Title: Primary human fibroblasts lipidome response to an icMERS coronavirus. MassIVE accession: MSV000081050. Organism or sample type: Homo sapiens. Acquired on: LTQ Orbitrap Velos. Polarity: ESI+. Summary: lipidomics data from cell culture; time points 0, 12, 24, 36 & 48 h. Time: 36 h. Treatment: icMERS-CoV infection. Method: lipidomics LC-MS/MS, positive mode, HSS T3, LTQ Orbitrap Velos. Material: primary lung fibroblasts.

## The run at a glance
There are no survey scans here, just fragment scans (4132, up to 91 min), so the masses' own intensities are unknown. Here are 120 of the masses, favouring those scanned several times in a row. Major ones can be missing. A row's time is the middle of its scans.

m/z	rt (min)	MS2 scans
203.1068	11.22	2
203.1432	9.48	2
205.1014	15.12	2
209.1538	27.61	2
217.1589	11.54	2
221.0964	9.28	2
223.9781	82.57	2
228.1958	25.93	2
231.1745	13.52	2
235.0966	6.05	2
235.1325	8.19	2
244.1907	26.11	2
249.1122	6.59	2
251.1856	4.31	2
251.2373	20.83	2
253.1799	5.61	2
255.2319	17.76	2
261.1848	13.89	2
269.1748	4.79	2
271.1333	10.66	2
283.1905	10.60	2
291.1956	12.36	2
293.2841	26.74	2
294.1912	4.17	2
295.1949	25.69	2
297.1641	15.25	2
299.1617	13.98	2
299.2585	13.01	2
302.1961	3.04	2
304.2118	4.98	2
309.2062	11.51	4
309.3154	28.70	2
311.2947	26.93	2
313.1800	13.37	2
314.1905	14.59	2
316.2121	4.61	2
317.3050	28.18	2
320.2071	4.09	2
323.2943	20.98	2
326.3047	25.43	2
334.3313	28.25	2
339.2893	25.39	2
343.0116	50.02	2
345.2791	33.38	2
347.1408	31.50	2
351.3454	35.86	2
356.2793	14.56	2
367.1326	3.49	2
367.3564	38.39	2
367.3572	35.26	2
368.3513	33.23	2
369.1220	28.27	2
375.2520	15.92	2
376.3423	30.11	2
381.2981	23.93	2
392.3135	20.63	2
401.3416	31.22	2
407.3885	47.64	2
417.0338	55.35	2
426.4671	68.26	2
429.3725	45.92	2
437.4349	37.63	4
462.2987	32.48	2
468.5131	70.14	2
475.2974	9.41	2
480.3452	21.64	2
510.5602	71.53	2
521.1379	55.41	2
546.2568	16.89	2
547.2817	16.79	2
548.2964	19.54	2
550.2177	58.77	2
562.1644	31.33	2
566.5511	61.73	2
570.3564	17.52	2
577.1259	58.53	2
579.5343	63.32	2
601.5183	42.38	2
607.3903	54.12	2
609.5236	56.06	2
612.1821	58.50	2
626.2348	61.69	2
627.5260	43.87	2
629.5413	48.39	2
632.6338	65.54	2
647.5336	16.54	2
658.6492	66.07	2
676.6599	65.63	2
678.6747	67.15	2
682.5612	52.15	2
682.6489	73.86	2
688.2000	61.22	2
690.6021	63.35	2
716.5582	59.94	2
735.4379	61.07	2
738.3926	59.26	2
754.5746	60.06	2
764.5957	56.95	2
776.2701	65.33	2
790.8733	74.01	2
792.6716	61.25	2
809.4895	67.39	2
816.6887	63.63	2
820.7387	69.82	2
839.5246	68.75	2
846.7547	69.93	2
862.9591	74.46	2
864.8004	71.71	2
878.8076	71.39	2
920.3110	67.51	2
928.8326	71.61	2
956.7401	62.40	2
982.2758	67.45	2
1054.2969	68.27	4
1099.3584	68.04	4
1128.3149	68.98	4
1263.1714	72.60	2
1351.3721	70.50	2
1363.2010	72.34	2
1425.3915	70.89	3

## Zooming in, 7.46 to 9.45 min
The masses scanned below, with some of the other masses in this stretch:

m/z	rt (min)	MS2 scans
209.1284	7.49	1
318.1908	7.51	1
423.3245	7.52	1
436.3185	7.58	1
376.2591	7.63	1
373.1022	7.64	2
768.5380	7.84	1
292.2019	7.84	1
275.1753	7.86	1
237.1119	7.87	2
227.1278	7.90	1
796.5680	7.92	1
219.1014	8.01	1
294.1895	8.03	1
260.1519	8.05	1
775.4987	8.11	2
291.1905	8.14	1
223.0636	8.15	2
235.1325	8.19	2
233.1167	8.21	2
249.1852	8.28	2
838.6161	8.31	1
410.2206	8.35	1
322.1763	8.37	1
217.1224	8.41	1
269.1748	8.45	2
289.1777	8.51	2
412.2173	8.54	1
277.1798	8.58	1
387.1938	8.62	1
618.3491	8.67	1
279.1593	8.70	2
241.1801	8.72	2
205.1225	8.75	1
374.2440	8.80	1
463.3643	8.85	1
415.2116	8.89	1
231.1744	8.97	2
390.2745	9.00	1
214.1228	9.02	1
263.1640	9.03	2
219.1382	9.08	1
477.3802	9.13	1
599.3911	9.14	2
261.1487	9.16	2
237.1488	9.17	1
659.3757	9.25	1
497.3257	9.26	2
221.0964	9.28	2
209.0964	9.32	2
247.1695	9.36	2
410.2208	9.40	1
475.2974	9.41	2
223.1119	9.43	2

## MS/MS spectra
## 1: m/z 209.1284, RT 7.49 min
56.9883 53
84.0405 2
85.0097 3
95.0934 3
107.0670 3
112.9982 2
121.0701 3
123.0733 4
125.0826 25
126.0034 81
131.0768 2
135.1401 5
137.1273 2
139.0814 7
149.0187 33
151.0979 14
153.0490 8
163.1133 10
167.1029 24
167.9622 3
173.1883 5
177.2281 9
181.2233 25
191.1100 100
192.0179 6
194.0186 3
Tentative composition C11H17N2O2+. Much of the strong signal is not assigned to this ion.

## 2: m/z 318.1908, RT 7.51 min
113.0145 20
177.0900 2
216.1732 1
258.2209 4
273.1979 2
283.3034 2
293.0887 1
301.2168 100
Tentative composition C15H28NO6+. A better scan would help confirm this. Much of the strong signal is not assigned to this ion.

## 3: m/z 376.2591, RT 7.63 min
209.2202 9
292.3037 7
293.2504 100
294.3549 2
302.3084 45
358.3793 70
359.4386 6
Tentative composition C21H34N3O3+. This ion alone may not settle the call.

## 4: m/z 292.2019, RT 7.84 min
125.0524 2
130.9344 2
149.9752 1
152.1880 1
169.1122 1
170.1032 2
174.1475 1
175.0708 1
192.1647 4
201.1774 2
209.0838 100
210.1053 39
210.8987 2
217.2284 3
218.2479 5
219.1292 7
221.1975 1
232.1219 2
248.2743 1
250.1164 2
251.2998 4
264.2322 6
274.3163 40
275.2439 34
Tentative composition C16H26N3O2+. This ion alone may not settle the call. Much of the strong signal is not assigned to this ion.

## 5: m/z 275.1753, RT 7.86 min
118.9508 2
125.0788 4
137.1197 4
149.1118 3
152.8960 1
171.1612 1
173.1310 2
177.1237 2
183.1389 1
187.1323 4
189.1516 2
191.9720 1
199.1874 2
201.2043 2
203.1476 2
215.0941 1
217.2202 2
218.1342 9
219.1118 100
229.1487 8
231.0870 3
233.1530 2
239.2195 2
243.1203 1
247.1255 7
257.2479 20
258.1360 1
Likely formula C16H22N2O2 ([M+H]+, ion C16H23N2O2+).

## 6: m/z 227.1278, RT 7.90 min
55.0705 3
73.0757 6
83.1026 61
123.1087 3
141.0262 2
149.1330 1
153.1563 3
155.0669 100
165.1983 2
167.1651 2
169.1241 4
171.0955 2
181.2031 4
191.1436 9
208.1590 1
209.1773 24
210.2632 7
Tentative composition C12H19O4+. A better scan would help confirm this. Much of the strong signal is not assigned to this ion.

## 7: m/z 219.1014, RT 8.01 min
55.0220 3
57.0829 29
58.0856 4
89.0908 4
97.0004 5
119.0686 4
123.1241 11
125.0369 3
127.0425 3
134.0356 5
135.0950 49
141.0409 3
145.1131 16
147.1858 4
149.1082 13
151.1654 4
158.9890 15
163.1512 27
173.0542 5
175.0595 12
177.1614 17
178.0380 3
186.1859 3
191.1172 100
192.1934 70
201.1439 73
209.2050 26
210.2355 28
Tentative composition C13H15O3+. This ion alone may not settle the call. Much of the strong signal is not assigned to this ion.

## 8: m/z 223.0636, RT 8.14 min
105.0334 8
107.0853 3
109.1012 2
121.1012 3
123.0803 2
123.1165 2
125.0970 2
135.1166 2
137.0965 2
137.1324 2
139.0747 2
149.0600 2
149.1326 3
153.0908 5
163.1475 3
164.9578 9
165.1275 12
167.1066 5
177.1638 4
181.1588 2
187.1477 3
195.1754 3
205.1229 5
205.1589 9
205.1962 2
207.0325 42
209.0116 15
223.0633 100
Likely siloxane background ion. A better scan would help confirm this.

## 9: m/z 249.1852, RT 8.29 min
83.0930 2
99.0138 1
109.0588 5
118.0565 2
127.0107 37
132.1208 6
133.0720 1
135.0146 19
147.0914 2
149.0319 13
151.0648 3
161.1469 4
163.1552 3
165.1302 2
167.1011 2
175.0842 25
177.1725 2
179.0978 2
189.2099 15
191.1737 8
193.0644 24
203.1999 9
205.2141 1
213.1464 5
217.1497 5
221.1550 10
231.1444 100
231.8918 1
Composition C16H25O2+; not identified further. A better scan would help confirm this. Much of the strong signal is not assigned to this ion.

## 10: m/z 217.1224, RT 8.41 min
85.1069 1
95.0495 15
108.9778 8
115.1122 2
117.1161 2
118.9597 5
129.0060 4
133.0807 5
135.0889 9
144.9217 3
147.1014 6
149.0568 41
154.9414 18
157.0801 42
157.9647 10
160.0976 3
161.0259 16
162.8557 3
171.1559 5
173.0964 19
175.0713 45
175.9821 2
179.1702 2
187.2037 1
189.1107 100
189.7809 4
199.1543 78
Small ions: 95.0495 C6H7O+. No formula scored well. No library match.

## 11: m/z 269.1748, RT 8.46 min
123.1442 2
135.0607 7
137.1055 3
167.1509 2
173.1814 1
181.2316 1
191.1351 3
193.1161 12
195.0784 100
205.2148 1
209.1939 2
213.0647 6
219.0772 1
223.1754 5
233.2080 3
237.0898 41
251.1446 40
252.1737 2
Composition C15H25O4+; not identified further. A better scan would help confirm this. Much of the strong signal is not assigned to this ion.

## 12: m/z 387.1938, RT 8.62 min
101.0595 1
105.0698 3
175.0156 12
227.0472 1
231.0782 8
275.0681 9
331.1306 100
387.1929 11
Neutral losses: C4H8 to 331.1306. Tentative formulas, best first: C19H32O6P+, score 0.21. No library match.

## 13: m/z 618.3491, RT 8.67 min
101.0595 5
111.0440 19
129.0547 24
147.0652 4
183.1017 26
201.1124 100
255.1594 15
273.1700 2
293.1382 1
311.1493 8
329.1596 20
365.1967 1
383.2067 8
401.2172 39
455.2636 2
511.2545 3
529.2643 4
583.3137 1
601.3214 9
[M+NH4]+ of C30H48O12, probably (AA-BD)3 cyclic, O=C1CCCCC(=O)OCCCCOC(=O)CCCCC(=O)OCCCCOC(=O)CCCCC(=O)OCCCCO1.
Fragment ions:
- 101.0595: C5H9O2+
- 111.0440: C6H7O2+
- 129.0547: C6H9O3+
- 147.0652: C6H11O4+
- 183.1017: C10H15O3+
- 201.1124: C10H17O4+
- 255.1594: C14H23O4+
- 311.1493: C16H23O6+
- 329.1596: C16H25O7+
- 383.2067: C20H31O7+
- 401.2172: C20H33O8+
- 529.2643: C26H41O11+ (loss of C4H11NO)
- 601.3214: C30H49O12+ (loss of NH3)
Structure candidates for C30H48O12 [M+NH4]+, most likely first:
- (AA-BD)3 cyclic, O=C1CCCCC(=O)OCCCCOC(=O)CCCCC(=O)OCCCCOC(=O)CCCCC(=O)OCCCCO1: 0.82
- none of these: 0.18

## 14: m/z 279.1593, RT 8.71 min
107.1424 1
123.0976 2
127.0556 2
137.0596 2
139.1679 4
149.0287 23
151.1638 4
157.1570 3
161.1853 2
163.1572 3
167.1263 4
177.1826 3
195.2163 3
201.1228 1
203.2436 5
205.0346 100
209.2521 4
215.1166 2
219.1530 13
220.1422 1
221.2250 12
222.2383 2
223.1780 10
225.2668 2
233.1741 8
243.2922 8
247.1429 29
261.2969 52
Composition C16H23O4+; not identified further. A better scan would help confirm this. Much of the strong signal is not assigned to this ion.

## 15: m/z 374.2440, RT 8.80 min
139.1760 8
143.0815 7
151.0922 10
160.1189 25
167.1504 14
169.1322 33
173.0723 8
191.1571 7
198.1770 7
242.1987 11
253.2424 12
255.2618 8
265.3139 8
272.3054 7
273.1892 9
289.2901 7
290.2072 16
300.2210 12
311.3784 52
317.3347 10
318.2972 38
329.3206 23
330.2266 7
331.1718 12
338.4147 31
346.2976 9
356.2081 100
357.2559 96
Tentative composition C21H32N3O3+.

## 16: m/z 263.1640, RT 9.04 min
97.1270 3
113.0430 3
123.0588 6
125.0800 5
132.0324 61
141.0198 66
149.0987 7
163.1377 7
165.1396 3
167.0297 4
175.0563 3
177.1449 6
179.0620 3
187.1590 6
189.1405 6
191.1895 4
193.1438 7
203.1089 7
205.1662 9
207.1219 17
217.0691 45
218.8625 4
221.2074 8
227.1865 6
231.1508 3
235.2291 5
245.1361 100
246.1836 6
Composition C16H23O3+; not identified further. A better scan would help confirm this. Much of the strong signal is not assigned to this ion.

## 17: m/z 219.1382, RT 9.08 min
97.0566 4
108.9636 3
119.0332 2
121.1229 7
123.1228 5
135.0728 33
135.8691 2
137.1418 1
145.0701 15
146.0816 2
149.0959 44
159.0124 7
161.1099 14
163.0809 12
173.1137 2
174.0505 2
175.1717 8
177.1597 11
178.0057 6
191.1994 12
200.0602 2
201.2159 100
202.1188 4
Tentative composition C14H19O2+. A better scan would help confirm this. Much of the strong signal is not assigned to this ion.

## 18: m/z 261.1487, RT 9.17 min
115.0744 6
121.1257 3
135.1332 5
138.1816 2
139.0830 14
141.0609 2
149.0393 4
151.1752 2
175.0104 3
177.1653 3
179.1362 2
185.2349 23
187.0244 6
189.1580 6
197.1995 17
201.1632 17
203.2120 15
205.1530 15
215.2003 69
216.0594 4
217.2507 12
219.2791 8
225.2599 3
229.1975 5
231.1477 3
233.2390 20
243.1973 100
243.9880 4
Composition C16H21O3+; not identified further. A better scan would help confirm this. Much of the strong signal is not assigned to this ion.

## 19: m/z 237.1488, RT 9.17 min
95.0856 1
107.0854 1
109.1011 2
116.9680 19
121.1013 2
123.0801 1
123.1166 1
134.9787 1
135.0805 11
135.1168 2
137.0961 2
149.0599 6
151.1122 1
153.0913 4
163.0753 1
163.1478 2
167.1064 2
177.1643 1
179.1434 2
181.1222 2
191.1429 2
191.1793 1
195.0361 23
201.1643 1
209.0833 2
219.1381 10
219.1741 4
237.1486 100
Likely formula C14H20O3 ([M+H]+, ion C14H21O3+).

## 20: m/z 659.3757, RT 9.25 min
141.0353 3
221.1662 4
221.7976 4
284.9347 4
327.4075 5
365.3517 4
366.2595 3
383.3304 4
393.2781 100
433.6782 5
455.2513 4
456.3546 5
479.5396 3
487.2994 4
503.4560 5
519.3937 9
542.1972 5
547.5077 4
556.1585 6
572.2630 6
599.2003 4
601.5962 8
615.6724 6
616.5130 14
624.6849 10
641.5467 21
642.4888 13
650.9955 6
Tentative composition C35H56NaO10+.
Fragment ions:
- 383.3304: C27H43O+

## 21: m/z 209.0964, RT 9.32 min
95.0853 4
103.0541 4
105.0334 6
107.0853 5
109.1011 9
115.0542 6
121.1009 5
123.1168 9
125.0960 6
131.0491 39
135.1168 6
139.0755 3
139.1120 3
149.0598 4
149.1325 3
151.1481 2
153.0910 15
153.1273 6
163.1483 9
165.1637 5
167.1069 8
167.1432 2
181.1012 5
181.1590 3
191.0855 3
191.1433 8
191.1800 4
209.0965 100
[M+H]+ of C15H12O; best candidate, uncertain: Chalcone, O=C(C=Cc1ccccc1)c1ccccc1.

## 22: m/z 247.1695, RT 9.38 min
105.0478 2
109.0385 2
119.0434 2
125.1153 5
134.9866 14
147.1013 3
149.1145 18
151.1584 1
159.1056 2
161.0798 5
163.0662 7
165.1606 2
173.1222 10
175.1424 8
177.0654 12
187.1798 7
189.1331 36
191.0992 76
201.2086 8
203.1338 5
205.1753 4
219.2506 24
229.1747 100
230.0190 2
Composition C16H23O2+; not identified further. A better scan would help confirm this. Much of the strong signal is not assigned to this ion.

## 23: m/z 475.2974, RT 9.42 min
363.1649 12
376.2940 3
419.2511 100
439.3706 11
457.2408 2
Tentative composition C28H44O4P+.

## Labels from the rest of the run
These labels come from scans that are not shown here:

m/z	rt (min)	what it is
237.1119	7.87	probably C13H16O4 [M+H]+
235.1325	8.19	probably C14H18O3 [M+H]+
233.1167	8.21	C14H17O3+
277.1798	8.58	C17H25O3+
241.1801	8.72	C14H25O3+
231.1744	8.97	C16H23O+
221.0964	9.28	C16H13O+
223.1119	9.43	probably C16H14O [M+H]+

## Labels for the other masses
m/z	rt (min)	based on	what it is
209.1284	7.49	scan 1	tentatively C11H17N2O2+ (the spectrum may be mixed)
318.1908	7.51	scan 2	tentatively C15H28NO6+ (the spectrum may be mixed)
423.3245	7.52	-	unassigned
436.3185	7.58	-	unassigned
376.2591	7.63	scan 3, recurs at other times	tentatively C21H34N3O3+ (perhaps background, or a peak's tail)
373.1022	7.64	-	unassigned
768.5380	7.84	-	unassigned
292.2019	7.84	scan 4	tentatively C16H26N3O2+ (the spectrum may be mixed)
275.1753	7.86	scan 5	probably C16H22N2O2 [M+H]+
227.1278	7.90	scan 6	tentatively C12H19O4+ (the spectrum may be mixed)
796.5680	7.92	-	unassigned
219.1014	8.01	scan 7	tentatively C13H15O3+ (the spectrum may be mixed)
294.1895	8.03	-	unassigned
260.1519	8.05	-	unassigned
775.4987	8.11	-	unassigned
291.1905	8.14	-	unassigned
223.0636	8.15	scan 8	probably a siloxane background ion
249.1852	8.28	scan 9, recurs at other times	probably C16H25O2+ (the spectrum may be mixed) (perhaps background, or a peak's tail)
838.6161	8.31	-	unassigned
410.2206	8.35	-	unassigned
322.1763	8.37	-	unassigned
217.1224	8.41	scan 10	unassigned
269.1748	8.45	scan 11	probably C15H25O4+ (the spectrum may be mixed)
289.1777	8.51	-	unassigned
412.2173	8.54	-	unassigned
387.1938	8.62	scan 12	unassigned
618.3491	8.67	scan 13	likely (AA-BD)3 cyclic, C30H48O12 [M+NH4]+, usually a lab contaminant
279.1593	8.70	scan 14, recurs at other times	probably C16H23O4+ (the spectrum may be mixed) (perhaps background, or a peak's tail)
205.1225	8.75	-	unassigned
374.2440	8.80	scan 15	tentatively C21H32N3O3+
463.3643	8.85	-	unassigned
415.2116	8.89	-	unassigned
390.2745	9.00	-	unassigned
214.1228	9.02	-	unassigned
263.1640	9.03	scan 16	probably C16H23O3+ (the spectrum may be mixed)
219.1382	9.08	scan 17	tentatively C14H19O2+ (the spectrum may be mixed)
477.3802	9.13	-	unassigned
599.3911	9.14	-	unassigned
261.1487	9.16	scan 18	probably C16H21O3+ (the spectrum may be mixed)
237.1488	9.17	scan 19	probably C14H20O3 [M+H]+
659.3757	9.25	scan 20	tentatively C35H56NaO10+
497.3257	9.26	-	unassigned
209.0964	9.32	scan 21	tentatively Chalcone, C15H12O [M+H]+
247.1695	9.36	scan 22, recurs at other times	probably C16H23O2+ (the spectrum may be mixed) (perhaps background, or a peak's tail)
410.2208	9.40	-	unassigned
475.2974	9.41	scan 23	tentatively C28H44O4P+